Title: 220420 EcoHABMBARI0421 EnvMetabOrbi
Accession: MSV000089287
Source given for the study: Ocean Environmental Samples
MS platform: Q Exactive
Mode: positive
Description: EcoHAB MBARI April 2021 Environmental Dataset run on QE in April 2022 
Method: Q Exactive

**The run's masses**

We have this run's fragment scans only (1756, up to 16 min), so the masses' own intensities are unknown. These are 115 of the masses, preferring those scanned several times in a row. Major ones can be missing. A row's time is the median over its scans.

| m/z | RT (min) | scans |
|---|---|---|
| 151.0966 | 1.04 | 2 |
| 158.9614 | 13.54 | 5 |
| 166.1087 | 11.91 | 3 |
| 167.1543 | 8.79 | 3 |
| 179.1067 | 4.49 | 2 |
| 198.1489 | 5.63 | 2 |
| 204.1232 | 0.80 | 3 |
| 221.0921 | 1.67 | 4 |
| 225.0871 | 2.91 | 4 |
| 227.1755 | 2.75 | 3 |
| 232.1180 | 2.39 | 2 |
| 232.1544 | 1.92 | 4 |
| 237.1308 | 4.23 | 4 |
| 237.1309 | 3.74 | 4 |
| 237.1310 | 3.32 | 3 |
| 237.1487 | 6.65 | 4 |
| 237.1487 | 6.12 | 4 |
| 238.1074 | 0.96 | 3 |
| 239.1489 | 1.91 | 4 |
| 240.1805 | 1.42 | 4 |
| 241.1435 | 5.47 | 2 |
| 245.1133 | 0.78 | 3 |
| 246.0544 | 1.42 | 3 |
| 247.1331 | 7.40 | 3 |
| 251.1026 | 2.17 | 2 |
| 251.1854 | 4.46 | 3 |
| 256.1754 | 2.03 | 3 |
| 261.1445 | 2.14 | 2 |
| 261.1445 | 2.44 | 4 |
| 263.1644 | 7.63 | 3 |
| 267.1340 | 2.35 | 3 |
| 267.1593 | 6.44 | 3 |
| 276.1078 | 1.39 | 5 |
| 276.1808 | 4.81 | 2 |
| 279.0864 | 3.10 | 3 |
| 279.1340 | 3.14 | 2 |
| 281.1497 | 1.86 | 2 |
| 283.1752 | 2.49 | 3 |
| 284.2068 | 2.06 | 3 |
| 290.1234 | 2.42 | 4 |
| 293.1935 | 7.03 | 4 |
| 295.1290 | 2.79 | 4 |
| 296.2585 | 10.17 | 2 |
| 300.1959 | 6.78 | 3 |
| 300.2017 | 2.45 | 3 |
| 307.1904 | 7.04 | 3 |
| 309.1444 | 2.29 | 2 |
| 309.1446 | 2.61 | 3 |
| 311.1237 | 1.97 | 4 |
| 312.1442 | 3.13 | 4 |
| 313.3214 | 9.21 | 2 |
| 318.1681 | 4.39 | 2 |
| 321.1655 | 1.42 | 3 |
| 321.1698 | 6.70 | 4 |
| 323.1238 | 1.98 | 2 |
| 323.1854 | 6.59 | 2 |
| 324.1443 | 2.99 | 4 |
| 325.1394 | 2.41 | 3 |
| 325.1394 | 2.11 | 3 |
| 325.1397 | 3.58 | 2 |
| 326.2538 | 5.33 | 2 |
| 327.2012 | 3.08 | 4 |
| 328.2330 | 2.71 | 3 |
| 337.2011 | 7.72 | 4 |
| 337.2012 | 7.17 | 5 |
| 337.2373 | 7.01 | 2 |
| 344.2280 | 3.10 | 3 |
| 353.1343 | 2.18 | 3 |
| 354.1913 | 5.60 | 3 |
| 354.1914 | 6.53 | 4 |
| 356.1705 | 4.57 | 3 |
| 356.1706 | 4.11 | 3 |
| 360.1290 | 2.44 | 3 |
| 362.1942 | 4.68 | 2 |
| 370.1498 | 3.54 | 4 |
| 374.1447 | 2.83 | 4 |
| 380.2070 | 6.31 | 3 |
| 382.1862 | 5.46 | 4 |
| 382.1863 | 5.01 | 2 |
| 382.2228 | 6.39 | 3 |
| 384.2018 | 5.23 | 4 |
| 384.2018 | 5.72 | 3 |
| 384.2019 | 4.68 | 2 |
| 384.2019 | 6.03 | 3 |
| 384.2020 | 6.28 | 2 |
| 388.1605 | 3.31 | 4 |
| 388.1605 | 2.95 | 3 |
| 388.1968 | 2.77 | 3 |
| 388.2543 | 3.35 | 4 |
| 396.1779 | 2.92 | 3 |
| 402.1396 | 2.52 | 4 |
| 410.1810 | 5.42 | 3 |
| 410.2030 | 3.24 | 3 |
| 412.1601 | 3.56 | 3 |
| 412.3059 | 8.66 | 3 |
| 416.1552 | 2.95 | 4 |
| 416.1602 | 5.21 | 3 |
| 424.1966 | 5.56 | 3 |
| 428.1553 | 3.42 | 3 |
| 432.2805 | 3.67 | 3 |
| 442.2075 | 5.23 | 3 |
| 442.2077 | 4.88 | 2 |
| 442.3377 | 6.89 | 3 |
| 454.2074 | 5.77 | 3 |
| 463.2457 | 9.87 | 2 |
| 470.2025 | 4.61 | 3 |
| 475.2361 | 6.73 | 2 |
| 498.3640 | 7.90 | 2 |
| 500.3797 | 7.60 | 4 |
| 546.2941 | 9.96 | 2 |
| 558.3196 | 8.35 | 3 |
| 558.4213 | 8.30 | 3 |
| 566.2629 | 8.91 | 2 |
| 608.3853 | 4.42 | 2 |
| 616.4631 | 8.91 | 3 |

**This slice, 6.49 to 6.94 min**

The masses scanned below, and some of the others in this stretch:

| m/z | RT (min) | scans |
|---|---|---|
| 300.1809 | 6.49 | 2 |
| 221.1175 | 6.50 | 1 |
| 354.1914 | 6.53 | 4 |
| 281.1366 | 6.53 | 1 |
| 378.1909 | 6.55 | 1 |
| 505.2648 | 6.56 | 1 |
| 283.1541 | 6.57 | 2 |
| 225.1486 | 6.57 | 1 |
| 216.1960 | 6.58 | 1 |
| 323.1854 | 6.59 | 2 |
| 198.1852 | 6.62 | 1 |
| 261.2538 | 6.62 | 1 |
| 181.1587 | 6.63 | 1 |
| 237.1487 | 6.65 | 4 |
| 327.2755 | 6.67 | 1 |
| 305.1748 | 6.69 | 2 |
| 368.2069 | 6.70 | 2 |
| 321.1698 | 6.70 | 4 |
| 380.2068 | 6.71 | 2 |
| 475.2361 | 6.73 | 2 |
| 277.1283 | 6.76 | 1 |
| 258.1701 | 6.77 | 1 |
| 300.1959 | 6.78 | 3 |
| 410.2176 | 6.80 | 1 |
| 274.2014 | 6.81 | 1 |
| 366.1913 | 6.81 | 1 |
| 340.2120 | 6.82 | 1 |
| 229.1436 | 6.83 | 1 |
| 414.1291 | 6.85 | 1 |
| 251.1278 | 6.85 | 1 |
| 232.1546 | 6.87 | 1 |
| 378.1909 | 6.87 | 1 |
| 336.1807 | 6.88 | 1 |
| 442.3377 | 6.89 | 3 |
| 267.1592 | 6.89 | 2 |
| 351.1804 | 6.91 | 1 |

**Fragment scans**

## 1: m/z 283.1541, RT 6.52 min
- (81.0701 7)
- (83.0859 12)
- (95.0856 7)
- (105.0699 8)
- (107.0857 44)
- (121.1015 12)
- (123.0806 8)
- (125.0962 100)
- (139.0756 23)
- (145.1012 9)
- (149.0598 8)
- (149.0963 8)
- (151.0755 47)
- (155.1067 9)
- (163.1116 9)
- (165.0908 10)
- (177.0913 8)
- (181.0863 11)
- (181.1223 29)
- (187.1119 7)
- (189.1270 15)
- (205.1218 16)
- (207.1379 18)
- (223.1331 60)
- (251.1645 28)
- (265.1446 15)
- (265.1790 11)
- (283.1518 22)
Ion formula C15H23O5+; adduct and structure open. Confidence 1.00.
Peaks: 81.0701 C6H9+; 83.0859 C6H11+; 95.0856 C7H11+; 105.0699 C8H9+; 107.0857 C8H11+; 121.1015 C9H13+; 123.0806 C8H11O+; 125.0962 C8H13O+; 139.0756 C8H11O2+; 145.1012 C11H13+; 149.0598 C9H9O2+; 149.0963 C10H13O+; 151.0755 C9H11O2+; 155.1067 C9H15O2+; 163.1116 C11H15O+; 165.0908 C10H13O2+; 177.0913 C11H13O2+; 181.0863 C10H13O3+; 181.1223 C11H17O2+; 187.1119 C13H15O+; 189.1270 C13H17O+ loss of C2H6O4; 205.1218 C13H17O2+ loss of C2H6O3; 207.1379 C13H19O2+ loss of C2H4O3; 223.1331 C13H19O3+ loss of C2H4O2; 265.1446 C15H21O4+ loss of H2O; 283.1518 C15H23O5+ precursor

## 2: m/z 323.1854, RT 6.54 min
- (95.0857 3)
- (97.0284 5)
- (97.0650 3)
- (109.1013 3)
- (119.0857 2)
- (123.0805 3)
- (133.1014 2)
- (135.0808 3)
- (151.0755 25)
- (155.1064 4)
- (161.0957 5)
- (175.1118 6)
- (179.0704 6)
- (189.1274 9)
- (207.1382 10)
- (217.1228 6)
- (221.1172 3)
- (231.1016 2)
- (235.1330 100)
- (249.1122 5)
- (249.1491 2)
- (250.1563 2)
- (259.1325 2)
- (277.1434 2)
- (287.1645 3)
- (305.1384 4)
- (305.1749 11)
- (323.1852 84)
Ion formula C18H27O5+; adduct and structure open. Confidence 1.00.
Peaks: 97.0284 C5H5O2+; 151.0755 C9H11O2+; 155.1064 C9H15O2+; 161.0957 C11H13O+; 175.1118 C12H15O+; 179.0704 C10H11O3+; 189.1274 C13H17O+; 207.1382 C13H19O2+; 217.1228 C14H17O2+; 235.1330 C14H19O3+ loss of C4H8O2; 249.1122 C14H17O4+ loss of C4H10O; 305.1749 C18H25O4+ loss of H2O; 323.1852 C18H27O5+ precursor

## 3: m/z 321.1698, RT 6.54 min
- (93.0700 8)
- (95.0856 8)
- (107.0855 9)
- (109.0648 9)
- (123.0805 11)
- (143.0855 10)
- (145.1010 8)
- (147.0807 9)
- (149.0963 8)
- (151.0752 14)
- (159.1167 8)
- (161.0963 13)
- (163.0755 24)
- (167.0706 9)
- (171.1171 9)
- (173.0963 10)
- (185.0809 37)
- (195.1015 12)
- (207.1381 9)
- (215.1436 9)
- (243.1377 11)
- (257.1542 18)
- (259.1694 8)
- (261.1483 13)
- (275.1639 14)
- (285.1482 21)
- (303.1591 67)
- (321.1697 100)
Ion C18H25O5+, likely [M+H]+ of C18H24O5; structure open. Confidence 0.72.
Peaks: 93.0700 C7H9+; 95.0856 C7H11+; 107.0855 C8H11+; 109.0648 C7H9O+; 123.0805 C8H11O+; 143.0855 C11H11+; 145.1010 C11H13+; 147.0807 C10H11O+; 149.0963 C10H13O+; 151.0752 C9H11O2+; 159.1167 C12H15+; 161.0963 C11H13O+; 163.0755 C10H11O2+; 167.0706 C9H11O3+; 171.1171 C13H15+; 173.0963 C12H13O+; 185.0809 C9H13O4+; 195.1015 C11H15O3+; 207.1381 C13H19O2+; 215.1436 C15H19O+; 243.1377 C16H19O2+ loss of C2H6O3; 257.1542 C17H21O2+ loss of CH2O2 + H2O; 259.1694 C17H23O2+ loss of CH2O3; 261.1483 C16H21O3+ loss of C2H4O2; 275.1639 C17H23O3+ loss of CH2O2; 285.1482 C18H21O3+ loss of 2 H2O; 303.1591 C18H23O4+ loss of H2O; 321.1697 C18H25O5+ precursor

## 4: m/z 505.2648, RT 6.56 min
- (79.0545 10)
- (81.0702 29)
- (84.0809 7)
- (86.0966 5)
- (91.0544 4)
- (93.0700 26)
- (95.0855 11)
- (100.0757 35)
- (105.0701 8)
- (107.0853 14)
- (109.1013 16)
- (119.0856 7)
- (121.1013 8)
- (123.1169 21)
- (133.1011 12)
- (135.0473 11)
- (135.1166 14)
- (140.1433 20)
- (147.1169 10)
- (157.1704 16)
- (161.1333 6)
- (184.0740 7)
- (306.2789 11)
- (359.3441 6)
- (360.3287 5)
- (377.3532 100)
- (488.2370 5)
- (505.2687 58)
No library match. Formula: undetermined. Low-mass fragments fit 157.1704 C9H21N2+, 147.1169 C11H15+, 140.1433 C9H18N+, 135.1166 C10H15+, 133.1011 C10H13+, 123.1169 C9H15+, 121.1013 C9H13+, 119.0856 C9H11+, 109.1013 C8H13+, 107.0853 C8H11+, 105.0701 C8H9+, 100.0757 C5H10NO+, 95.0855 C7H11+, 93.0700 C7H9+, 86.0966 C5H12N+, 84.0809 C5H10N+, 81.0702 C6H9+, 79.0545 C6H7+.

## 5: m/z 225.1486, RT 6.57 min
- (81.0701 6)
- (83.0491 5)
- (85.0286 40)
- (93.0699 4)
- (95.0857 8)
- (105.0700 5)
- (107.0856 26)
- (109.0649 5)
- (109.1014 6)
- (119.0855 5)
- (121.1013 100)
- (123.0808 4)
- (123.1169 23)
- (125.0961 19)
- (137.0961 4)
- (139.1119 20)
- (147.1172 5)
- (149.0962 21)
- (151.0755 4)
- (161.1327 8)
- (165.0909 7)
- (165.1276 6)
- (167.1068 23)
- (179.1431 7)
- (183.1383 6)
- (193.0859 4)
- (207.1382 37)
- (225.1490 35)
Ion formula C13H21O3+; adduct and structure open. Confidence 1.00.
Peaks: 81.0701 C6H9+; 83.0491 C5H7O+; 85.0286 C4H5O2+; 95.0857 C7H11+; 105.0700 C8H9+; 107.0856 C8H11+; 109.0649 C7H9O+; 109.1014 C8H13+; 119.0855 C9H11+; 121.1013 C9H13+; 123.0808 C8H11O+; 123.1169 C9H15+; 125.0961 C8H13O+; 139.1119 C9H15O+ loss of C4H6O2; 147.1172 C11H15+ loss of C2H6O3; 149.0962 C10H13O+ loss of C3H8O2; 151.0755 C9H11O2+ loss of C4H10O; 161.1327 C12H17+ loss of CH2O2 + H2O; 165.0909 C10H13O2+ loss of C3H8O; 165.1276 C11H17O+ loss of C2H4O2; 167.1068 C10H15O2+ loss of C3H6O; 179.1431 C12H19O+ loss of CH2O2; 183.1383 C11H19O2+ loss of C2H2O; 207.1382 C13H19O2+ loss of H2O; 225.1490 C13H21O3+ precursor

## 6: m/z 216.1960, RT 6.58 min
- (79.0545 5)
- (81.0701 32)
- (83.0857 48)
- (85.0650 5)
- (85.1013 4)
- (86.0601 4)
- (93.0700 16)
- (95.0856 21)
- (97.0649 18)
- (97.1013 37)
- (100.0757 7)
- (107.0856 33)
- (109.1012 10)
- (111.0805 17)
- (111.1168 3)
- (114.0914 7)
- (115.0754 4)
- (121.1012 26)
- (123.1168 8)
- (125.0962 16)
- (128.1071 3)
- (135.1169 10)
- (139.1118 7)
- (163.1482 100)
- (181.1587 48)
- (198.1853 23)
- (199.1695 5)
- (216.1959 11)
Ion formula C12H26NO2+; adduct and structure open. Confidence 1.00.
Peaks: 79.0545 C6H7+; 81.0701 C6H9+; 83.0857 C6H11+; 85.0650 C5H9O+; 93.0700 C7H9+; 95.0856 C7H11+; 97.0649 C6H9O+; 97.1013 C7H13+; 100.0757 C5H10NO+; 107.0856 C8H11+; 109.1012 C8H13+; 111.0805 C7H11O+; 114.0914 C6H12NO+; 115.0754 C6H11O2+; 121.1012 C9H13+; 123.1168 C9H15+; 135.1169 C10H15+; 139.1118 C9H15O+; 163.1482 C12H19+ loss of 2 H2O + NH3; 181.1587 C12H21O+ loss of H2O + NH3; 198.1853 C12H24NO+ loss of H2O; 199.1695 C12H23O2+ loss of NH3; 216.1959 C12H26NO2+ precursor

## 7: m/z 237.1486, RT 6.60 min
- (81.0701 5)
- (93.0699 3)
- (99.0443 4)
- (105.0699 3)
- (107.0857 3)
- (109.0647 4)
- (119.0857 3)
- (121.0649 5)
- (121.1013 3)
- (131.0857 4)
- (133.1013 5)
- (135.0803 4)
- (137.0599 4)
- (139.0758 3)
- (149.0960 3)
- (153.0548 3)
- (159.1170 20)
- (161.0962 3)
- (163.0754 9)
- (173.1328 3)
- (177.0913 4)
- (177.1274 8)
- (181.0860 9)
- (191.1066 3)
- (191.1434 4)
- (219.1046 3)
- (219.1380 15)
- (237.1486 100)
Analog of parthenolide (C=C1C(=O)OC2C1CCC(C)=CCCC1(C)OC21); mass difference -12.0000, -C. Formula C14H20O3, [M+H]+. The link is tentative.
Peaks: 81.0701 C6H9+; 93.0699 C7H9+; 105.0699 C8H9+; 107.0857 C8H11+; 109.0647 C7H9O+; 119.0857 C9H11+; 121.0649 C8H9O+; 121.1013 C9H13+; 131.0857 C10H11+; 133.1013 C10H13+; 135.0803 C9H11O+; 137.0599 C8H9O2+; 139.0758 C8H11O2+ loss of C6H10O; 149.0960 C10H13O+ loss of C4H8O2; 159.1170 C12H15+ loss of C2H6O3; 161.0962 C11H13O+ loss of C3H8O2; 163.0754 C10H11O2+ loss of C4H10O; 173.1328 C13H17+ loss of CH2O2 + H2O; 177.0913 C11H13O2+ loss of C3H8O; 177.1274 C12H17O+ loss of C2H4O2; 191.1066 C12H15O2+ loss of C2H6O; 191.1434 C13H19O+ loss of CH2O2; 219.1380 C14H19O2+ loss of H2O; 237.1486 C14H21O3+ precursor

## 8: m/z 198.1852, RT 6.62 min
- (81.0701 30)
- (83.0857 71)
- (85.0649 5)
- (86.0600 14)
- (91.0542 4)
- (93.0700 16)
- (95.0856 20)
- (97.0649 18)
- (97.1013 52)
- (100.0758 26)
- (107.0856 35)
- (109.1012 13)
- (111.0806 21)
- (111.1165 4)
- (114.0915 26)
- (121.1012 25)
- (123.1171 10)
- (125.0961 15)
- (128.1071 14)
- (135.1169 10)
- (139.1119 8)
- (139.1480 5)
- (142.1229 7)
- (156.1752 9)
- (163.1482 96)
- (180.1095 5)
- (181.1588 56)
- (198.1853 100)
Level 3: related to the [M+H-H2O]+ ion of 3-hydroxylauric acid, CCCCCCCCCC(O)CC(=O)O, with +HN -O (-0.9840 Da). Ion formula C12H24NO+. Probably O replaced by NH (such as acid to amide); the site is not known.
Peaks: 81.0701 C6H9+; 83.0857 C6H11+; 85.0649 C5H9O+; 86.0600 C4H8NO+; 93.0700 C7H9+; 95.0856 C7H11+; 97.0649 C6H9O+; 97.1013 C7H13+; 100.0758 C5H10NO+ loss of C7H14; 107.0856 C8H11+; 109.1012 C8H13+ loss of C4H11NO; 111.0806 C7H11O+ loss of C5H13N; 111.1165 C8H15+ loss of C4H9NO; 114.0915 C6H12NO+ loss of C6H12; 121.1012 C9H13+; 123.1171 C9H15+ loss of C3H9NO; 125.0961 C8H13O+ loss of C4H11N; 128.1071 C7H14NO+ loss of C5H10; 135.1169 C10H15+; 139.1119 C9H15O+ loss of C3H9N; 139.1480 C10H19+ loss of C2H5NO; 142.1229 C8H16NO+ loss of C4H8; 163.1482 C12H19+ loss of H2O + NH3; 181.1588 C12H21O+ loss of NH3; 198.1853 C12H24NO+ precursor

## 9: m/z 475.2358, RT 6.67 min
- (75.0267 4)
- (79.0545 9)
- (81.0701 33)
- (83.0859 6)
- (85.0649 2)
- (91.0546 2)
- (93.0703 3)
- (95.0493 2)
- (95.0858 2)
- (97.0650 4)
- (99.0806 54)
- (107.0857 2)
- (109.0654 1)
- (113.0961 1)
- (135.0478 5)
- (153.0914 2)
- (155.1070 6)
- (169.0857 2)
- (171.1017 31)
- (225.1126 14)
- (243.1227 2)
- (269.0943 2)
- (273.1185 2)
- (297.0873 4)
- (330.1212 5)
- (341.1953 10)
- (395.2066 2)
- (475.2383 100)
Best ion formula, uncertain: C23H39O8S+. Confidence 0.51.
Peaks: 75.0267 C3H7S+; 79.0545 C6H7+; 81.0701 C6H9+; 83.0859 C6H11+; 93.0703 C7H9+; 97.0650 C6H9O+; 99.0806 C6H11O+; 135.0478 C5H11O2S+; 155.1070 C9H15O2+; 171.1017 C9H15O3+; 225.1126 C12H17O4+; 243.1227 C12H19O5+; 341.1953 C18H29O6+; 475.2383 C23H39O8S+ precursor

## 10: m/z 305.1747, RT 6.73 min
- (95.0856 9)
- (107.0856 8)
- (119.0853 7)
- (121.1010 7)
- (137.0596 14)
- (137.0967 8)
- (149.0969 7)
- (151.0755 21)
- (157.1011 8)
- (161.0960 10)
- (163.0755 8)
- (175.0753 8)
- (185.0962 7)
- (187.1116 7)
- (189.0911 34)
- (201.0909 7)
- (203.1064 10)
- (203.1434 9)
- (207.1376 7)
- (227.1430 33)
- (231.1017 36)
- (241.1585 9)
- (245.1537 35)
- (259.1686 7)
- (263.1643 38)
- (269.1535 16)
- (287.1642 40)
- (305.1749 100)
Ion formula C18H25O4+; adduct and structure open. Confidence 1.00.
Peaks: 95.0856 C7H11+; 107.0856 C8H11+; 119.0853 C9H11+; 121.1010 C9H13+; 137.0596 C8H9O2+; 137.0967 C9H13O+; 149.0969 C10H13O+; 151.0755 C9H11O2+; 157.1011 C12H13+; 161.0960 C11H13O+; 163.0755 C10H11O2+; 175.0753 C11H11O2+; 185.0962 C13H13O+; 187.1116 C13H15O+; 189.0911 C12H13O2+; 201.0909 C13H13O2+; 203.1064 C13H15O2+; 203.1434 C14H19O+; 207.1376 C13H19O2+ loss of C5H6O2; 227.1430 C16H19O+ loss of C2H6O3; 231.1017 C14H15O3+ loss of C4H10O; 241.1585 C17H21O+ loss of CH2O2 + H2O; 245.1537 C16H21O2+ loss of C2H4O2; 259.1686 C17H23O2+ loss of CH2O2; 263.1643 C16H23O3+ loss of C2H2O; 269.1535 C18H21O2+ loss of 2 H2O; 287.1642 C18H23O3+ loss of H2O; 305.1749 C18H25O4+ precursor

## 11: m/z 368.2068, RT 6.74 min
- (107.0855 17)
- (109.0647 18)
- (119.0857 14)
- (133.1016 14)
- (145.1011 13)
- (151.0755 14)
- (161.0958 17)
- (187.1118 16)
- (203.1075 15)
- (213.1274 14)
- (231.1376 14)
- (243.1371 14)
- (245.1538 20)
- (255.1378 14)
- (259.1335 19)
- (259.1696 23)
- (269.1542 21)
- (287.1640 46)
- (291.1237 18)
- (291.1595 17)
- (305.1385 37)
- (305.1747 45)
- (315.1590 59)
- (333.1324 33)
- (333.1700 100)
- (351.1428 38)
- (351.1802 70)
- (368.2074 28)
Ion C19H30NO6+, likely [M+NH4]+ of C19H26O6; structure open. Confidence 0.96.
Peaks: 107.0855 C8H11+; 109.0647 C7H9O+; 119.0857 C9H11+; 133.1016 C10H13+; 145.1011 C11H13+; 151.0755 C9H11O2+; 161.0958 C11H13O+; 187.1118 C13H15O+; 203.1075 C13H15O2+; 231.1376 C15H19O2+; 245.1538 C16H21O2+; 255.1378 C17H19O2+; 259.1335 C16H19O3+; 259.1696 C17H23O2+; 269.1542 C18H21O2+; 287.1640 C18H23O3+; 291.1237 C16H19O5+; 291.1595 C17H23O4+ loss of C2H7NO2; 305.1385 C17H21O5+; 305.1747 C18H25O4+ loss of CH5NO2; 315.1590 C19H23O4+ loss of 2 H2O + NH3; 333.1700 C19H25O5+ loss of H2O + NH3; 351.1802 C19H27O6+ loss of NH3; 368.2074 C19H30NO6+ precursor

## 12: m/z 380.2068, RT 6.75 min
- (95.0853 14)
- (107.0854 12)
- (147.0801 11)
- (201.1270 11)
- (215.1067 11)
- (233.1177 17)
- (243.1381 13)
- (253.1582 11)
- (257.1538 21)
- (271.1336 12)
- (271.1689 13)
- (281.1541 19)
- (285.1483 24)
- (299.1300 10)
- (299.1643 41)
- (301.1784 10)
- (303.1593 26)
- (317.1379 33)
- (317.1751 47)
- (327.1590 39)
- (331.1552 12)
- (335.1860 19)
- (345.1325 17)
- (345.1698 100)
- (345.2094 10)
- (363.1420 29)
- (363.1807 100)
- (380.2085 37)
Ion C20H30NO6+, likely [M+NH4]+ of C20H26O6; structure open. Confidence 0.97.
Peaks: 95.0853 C7H11+; 107.0854 C8H11+; 147.0801 C10H11O+; 201.1270 C14H17O+; 215.1067 C14H15O2+; 233.1177 C14H17O3+; 243.1381 C16H19O2+; 253.1582 C18H21O+; 257.1538 C17H21O2+; 271.1336 C17H19O3+; 271.1689 C18H23O2+; 281.1541 C19H21O2+; 285.1483 C18H21O3+; 299.1643 C19H23O3+; 303.1593 C18H23O4+ loss of C2H7NO2; 317.1379 C18H21O5+; 317.1751 C19H25O4+ loss of CH5NO2; 327.1590 C20H23O4+ loss of 2 H2O + NH3; 331.1552 C19H23O5+; 335.1860 C19H27O5+ loss of CH3NO; 345.1698 C20H25O5+ loss of H2O + NH3; 363.1807 C20H27O6+ loss of NH3; 380.2085 C20H30NO6+ precursor

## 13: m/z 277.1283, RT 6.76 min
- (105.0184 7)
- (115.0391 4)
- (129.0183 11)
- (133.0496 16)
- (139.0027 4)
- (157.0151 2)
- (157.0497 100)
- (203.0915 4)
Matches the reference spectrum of Triethyl citrate. Formula C12H20O7, ion [M+H]+, structure C(C)OC(=O)C(O)(CC(=O)OCC)CC(=O)OCC.
Peaks: 105.0184 C3H5O4+; 115.0391 C5H7O3+; 129.0183 C5H5O4+; 133.0496 C5H9O4+; 157.0497 C7H9O4+; 203.0915 C9H15O5+ loss of C3H6O2

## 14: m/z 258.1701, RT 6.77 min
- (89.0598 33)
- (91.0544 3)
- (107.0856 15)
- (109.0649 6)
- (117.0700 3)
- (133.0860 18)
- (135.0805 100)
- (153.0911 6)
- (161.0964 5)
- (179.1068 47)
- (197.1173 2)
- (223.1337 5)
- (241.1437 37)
Ion formula C13H24NO4+; adduct and structure open. Confidence 1.00.
Peaks: 89.0598 C4H9O2+; 107.0856 C8H11+; 109.0649 C7H9O+; 133.0860 C6H13O3+; 135.0805 C9H11O+; 153.0911 C9H13O2+; 161.0964 C11H13O+; 179.1068 C11H15O2+; 223.1337 C13H19O3+ loss of H2O + NH3; 241.1437 C13H21O4+ loss of NH3

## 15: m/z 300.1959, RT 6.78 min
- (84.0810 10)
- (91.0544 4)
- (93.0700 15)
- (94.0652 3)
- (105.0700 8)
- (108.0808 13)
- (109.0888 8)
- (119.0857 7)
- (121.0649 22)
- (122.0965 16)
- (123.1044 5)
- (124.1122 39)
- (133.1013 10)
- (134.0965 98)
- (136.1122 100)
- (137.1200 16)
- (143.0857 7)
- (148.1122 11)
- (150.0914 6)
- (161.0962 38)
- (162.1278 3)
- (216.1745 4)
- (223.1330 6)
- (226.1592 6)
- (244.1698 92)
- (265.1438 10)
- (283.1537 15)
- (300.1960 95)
Ion formula C19H26NO2+; adduct and structure open. Confidence 0.93.
Peaks: 84.0810 C5H10N+; 93.0700 C7H9+; 105.0700 C8H9+; 108.0808 C7H10N+; 119.0857 C9H11+; 121.0649 C8H9O+; 122.0965 C8H12N+; 124.1122 C8H14N+; 133.1013 C10H13+; 134.0965 C9H12N+; 136.1122 C9H14N+; 143.0857 C11H11+; 148.1122 C10H14N+; 150.0914 C9H12NO+; 161.0962 C11H13O+; 216.1745 C15H22N+ loss of C4H4O2; 226.1592 C16H20N+ loss of C3H6O2; 244.1698 C16H22NO+ loss of C3H4O; 300.1960 C19H26NO2+ precursor

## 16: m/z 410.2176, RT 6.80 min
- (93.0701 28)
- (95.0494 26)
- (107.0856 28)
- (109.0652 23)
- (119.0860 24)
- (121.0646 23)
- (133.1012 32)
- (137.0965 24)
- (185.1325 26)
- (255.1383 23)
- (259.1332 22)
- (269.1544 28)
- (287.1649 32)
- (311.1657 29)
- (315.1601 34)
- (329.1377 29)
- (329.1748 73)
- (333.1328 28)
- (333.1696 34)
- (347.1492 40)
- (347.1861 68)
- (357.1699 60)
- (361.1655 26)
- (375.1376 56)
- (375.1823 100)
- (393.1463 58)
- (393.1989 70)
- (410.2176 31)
Ion C21H32NO7+, likely [M+NH4]+ of C21H28O7; structure open. Confidence 0.93.
Peaks: 93.0701 C7H9+; 95.0494 C6H7O+; 107.0856 C8H11+; 109.0652 C7H9O+; 119.0860 C9H11+; 121.0646 C8H9O+; 133.1012 C10H13+; 137.0965 C9H13O+; 185.1325 C14H17+; 259.1332 C16H19O3+; 269.1544 C18H21O2+; 287.1649 C18H23O3+; 315.1601 C19H23O4+; 329.1377 C19H21O5+; 329.1748 C20H25O4+; 333.1328 C18H21O6+; 333.1696 C19H25O5+ loss of C2H7NO2; 347.1492 C19H23O6+; 347.1861 C20H27O5+ loss of CH5NO2; 357.1699 C21H25O5+ loss of 2 H2O + NH3; 361.1655 C20H25O6+; 410.2176 C21H32NO7+ precursor

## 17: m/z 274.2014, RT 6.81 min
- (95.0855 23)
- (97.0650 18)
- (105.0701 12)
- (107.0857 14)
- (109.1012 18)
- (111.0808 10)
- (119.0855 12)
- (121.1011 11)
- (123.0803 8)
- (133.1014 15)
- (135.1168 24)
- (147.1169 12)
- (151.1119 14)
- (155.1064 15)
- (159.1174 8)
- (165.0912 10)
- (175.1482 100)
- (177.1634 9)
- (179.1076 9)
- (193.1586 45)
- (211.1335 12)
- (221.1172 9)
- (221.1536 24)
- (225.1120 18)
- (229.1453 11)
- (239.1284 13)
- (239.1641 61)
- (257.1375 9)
Ion C14H28NO4+, likely [M+NH4]+ of C14H24O4; structure open. Confidence 0.98.
Peaks: 95.0855 C7H11+; 97.0650 C6H9O+; 105.0701 C8H9+; 107.0857 C8H11+; 109.1012 C8H13+; 111.0808 C7H11O+; 119.0855 C9H11+; 121.1011 C9H13+; 123.0803 C8H11O+; 133.1014 C10H13+; 135.1168 C10H15+; 147.1169 C11H15+; 155.1064 C9H15O2+; 159.1174 C12H15+; 175.1482 C13H19+; 177.1634 C13H21+; 179.1076 C11H15O2+; 193.1586 C13H21O+; 211.1335 C12H19O3+; 221.1536 C14H21O2+ loss of 2 H2O + NH3; 239.1641 C14H23O3+ loss of H2O + NH3

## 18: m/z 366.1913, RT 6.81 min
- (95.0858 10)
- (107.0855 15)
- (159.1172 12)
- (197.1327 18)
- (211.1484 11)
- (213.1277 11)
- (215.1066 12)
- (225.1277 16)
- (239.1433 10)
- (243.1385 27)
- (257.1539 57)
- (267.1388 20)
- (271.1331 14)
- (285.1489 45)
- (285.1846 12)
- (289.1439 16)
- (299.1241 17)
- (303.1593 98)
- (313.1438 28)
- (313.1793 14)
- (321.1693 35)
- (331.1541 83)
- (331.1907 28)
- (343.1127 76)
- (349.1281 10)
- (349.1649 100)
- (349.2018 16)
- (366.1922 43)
Ion C19H28NO6+, likely [M+NH4]+ of C19H24O6; structure open. Confidence 0.95.
Peaks: 95.0858 C7H11+; 107.0855 C8H11+; 159.1172 C12H15+; 197.1327 C15H17+; 211.1484 C16H19+; 213.1277 C15H17O+; 215.1066 C14H15O2+; 225.1277 C16H17O+; 239.1433 C17H19O+; 243.1385 C16H19O2+; 257.1539 C17H21O2+; 267.1388 C18H19O2+; 271.1331 C17H19O3+; 285.1489 C18H21O3+; 289.1439 C17H21O4+ loss of C2H7NO2; 303.1593 C18H23O4+ loss of CH5NO2; 313.1438 C19H21O4+ loss of 2 H2O + NH3; 321.1693 C18H25O5+ loss of CH3NO; 331.1541 C19H23O5+ loss of H2O + NH3; 349.1649 C19H25O6+ loss of NH3; 366.1922 C19H28NO6+ precursor

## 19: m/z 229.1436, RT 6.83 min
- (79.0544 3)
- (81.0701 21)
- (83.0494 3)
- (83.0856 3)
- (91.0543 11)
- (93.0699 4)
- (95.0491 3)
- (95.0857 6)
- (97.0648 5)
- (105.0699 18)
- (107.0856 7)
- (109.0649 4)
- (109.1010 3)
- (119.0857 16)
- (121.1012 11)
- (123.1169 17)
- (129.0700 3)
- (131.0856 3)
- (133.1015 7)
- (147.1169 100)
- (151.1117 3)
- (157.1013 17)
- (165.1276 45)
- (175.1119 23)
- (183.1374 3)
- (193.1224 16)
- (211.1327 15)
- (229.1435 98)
Level 3: C12H20O4 | [M+H]+ | FA 12:2;O2 or isomer. Class: fatty acid.
Peaks: 79.0544 C6H7+; 81.0701 C6H9+; 83.0494 C5H7O+; 83.0856 C6H11+; 91.0543 C7H7+; 93.0699 C7H9+; 95.0491 C6H7O+; 95.0857 C7H11+; 97.0648 C6H9O+; 105.0699 C8H9+; 107.0856 C8H11+; 109.0649 C7H9O+; 109.1010 C8H13+; 119.0857 C9H11+; 121.1012 C9H13+; 123.1169 C9H15+; 129.0700 C10H9+; 133.1015 C10H13+; 147.1169 C11H15+; 157.1013 C12H13+; 165.1276 C11H17O+ loss of CH2O2 + H2O; 175.1119 C12H15O+ loss of 3 H2O; 183.1374 C11H19O2+ loss of CH2O2; 193.1224 C12H17O2+ loss of 2 H2O; 229.1435 C12H21O4+ precursor

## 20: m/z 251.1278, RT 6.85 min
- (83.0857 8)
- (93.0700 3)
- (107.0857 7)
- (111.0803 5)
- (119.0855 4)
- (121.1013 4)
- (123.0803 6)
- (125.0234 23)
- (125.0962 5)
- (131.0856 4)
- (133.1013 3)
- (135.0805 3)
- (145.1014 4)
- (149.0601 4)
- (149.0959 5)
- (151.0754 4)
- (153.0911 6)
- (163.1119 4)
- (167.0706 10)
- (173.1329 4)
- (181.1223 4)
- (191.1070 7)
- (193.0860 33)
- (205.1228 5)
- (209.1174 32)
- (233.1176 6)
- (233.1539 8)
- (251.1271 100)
Ion formula C14H19O4+; adduct and structure open. Confidence 1.00.
Peaks: 83.0857 C6H11+; 93.0700 C7H9+; 107.0857 C8H11+; 111.0803 C7H11O+; 119.0855 C9H11+; 121.1013 C9H13+; 123.0803 C8H11O+; 125.0234 C6H5O3+; 125.0962 C8H13O+; 131.0856 C10H11+; 133.1013 C10H13+; 135.0805 C9H11O+; 145.1014 C11H13+; 149.0601 C9H9O2+; 149.0959 C10H13O+; 151.0754 C9H11O2+; 153.0911 C9H13O2+ loss of C5H6O2; 163.1119 C11H15O+ loss of C3H4O3; 167.0706 C9H11O3+ loss of C5H8O; 173.1329 C13H17+ loss of CH2O4; 181.1223 C11H17O2+ loss of C3H2O2; 191.1070 C12H15O2+ loss of C2H4O2; 193.0860 C11H13O3+ loss of C3H6O; 205.1228 C13H17O2+ loss of CH2O2; 209.1174 C12H17O3+ loss of C2H2O; 233.1176 C14H17O3+ loss of H2O; 251.1271 C14H19O4+ precursor

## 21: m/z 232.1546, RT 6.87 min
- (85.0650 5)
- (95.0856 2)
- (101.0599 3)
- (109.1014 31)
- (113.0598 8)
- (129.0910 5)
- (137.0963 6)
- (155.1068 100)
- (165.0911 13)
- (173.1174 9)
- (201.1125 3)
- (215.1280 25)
Ion formula C11H22NO4+; adduct and structure open. Confidence 1.00.
Peaks: 85.0650 C5H9O+; 109.1014 C8H13+; 113.0598 C6H9O2+; 129.0910 C7H13O2+; 137.0963 C9H13O+; 155.1068 C9H15O2+ loss of C2H7NO2; 165.0911 C10H13O2+; 173.1174 C9H17O3+ loss of C2H5NO; 215.1280 C11H19O4+ loss of NH3

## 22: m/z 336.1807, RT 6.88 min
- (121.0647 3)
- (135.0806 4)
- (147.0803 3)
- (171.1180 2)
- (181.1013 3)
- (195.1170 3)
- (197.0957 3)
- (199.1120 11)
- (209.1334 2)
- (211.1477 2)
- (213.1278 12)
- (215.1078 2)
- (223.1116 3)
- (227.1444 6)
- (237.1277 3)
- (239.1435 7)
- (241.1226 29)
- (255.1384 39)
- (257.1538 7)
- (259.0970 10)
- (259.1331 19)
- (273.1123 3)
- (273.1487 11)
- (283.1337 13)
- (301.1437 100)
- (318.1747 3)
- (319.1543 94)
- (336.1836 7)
Ion C18H26NO5+, likely [M+NH4]+ of C18H22O5; structure open. Confidence 0.99.
Peaks: 135.0806 C9H11O+; 199.1120 C14H15O+; 213.1278 C15H17O+; 239.1435 C17H19O+; 241.1226 C16H17O2+; 255.1384 C17H19O2+; 257.1538 C17H21O2+ loss of CH5NO3; 259.0970 C15H15O4+; 259.1331 C16H19O3+ loss of C2H7NO2; 273.1487 C17H21O3+ loss of CH5NO2; 283.1337 C18H19O3+ loss of 2 H2O + NH3; 301.1437 C18H21O4+ loss of H2O + NH3; 319.1543 C18H23O5+ loss of NH3; 336.1836 C18H26NO5+ precursor

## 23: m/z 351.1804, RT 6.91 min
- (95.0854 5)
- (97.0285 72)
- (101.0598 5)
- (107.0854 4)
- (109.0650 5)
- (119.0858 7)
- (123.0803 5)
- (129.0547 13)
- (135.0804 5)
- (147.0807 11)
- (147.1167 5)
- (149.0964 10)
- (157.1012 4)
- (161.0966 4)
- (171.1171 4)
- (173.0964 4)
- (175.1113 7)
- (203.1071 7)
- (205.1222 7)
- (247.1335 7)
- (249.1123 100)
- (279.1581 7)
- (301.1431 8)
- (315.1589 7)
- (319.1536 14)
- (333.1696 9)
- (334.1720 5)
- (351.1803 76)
Ion formula C19H27O6+; adduct and structure open. Confidence 1.00.
Peaks: 95.0854 C7H11+; 97.0285 C5H5O2+; 101.0598 C5H9O2+; 107.0854 C8H11+; 109.0650 C7H9O+; 119.0858 C9H11+; 123.0803 C8H11O+; 129.0547 C6H9O3+; 135.0804 C9H11O+; 147.0807 C10H11O+; 147.1167 C11H15+; 149.0964 C10H13O+; 157.1012 C12H13+; 161.0966 C11H13O+; 171.1171 C13H15+; 173.0964 C12H13O+; 175.1113 C12H15O+; 203.1071 C13H15O2+; 205.1222 C13H17O2+; 247.1335 C15H19O3+; 249.1123 C14H17O4+; 301.1431 C18H21O4+; 315.1589 C19H23O4+ loss of 2 H2O; 319.1536 C18H23O5+ loss of CH4O; 333.1696 C19H25O5+ loss of H2O; 351.1803 C19H27O6+ precursor

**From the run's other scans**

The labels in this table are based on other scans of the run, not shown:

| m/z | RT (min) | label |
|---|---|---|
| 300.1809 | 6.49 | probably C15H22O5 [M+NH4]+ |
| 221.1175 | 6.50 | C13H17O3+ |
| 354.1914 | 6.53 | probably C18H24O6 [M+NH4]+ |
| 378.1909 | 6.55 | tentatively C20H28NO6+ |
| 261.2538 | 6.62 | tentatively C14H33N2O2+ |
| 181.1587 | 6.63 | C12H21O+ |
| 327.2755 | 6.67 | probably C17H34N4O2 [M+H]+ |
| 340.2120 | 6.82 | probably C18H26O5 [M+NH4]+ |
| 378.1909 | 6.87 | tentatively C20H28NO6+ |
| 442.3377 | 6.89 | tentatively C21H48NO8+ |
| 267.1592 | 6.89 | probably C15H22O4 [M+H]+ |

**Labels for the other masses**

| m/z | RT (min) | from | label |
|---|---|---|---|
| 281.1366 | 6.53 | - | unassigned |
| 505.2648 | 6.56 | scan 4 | unassigned |
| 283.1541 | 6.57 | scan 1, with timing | probably [M+H]+ of the molecule that gives 300.1809 (C15H22O5) |
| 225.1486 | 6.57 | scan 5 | C13H21O3+ |
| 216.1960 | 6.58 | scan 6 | C12H26NO2+ |
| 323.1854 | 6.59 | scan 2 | C18H27O5+ |
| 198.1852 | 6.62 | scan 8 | C12H24NO+ |
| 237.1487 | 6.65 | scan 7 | probably C14H20O3 [M+H]+ |
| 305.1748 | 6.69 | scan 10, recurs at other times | C18H25O4+ (perhaps background, or a peak's tail) |
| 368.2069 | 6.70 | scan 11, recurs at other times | probably C19H26O6 [M+NH4]+ (perhaps background, or a peak's tail) |
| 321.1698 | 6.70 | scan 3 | probably C18H24O5 [M+H]+ |
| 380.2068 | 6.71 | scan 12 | probably C20H26O6 [M+NH4]+ |
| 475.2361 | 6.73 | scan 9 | tentatively C23H39O8S+ |
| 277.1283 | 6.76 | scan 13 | putatively Triethyl citrate, C12H20O7 [M+H]+, usually a lab contaminant |
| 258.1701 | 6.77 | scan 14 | C13H24NO4+ |
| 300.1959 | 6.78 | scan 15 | C19H26NO2+ |
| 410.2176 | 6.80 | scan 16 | probably C21H28O7 [M+NH4]+ |
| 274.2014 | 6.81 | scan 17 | probably C14H24O4 [M+NH4]+ |
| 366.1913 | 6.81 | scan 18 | probably C19H24O6 [M+NH4]+ |
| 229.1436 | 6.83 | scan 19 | tentatively FA 12:2;O2 or an isomer, C12H20O4 [M+H]+ |
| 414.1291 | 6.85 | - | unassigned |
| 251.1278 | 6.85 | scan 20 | C14H19O4+ |
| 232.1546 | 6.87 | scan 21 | C11H22NO4+ |
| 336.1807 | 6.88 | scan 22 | probably C18H22O5 [M+NH4]+ |
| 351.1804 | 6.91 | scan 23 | C19H27O6+ |

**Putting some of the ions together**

- At 6.49 min, 2 masses probably come from one molecule, C15H22O5: 300.1809 [M+NH4]+ and 283.1541 [M+H]+.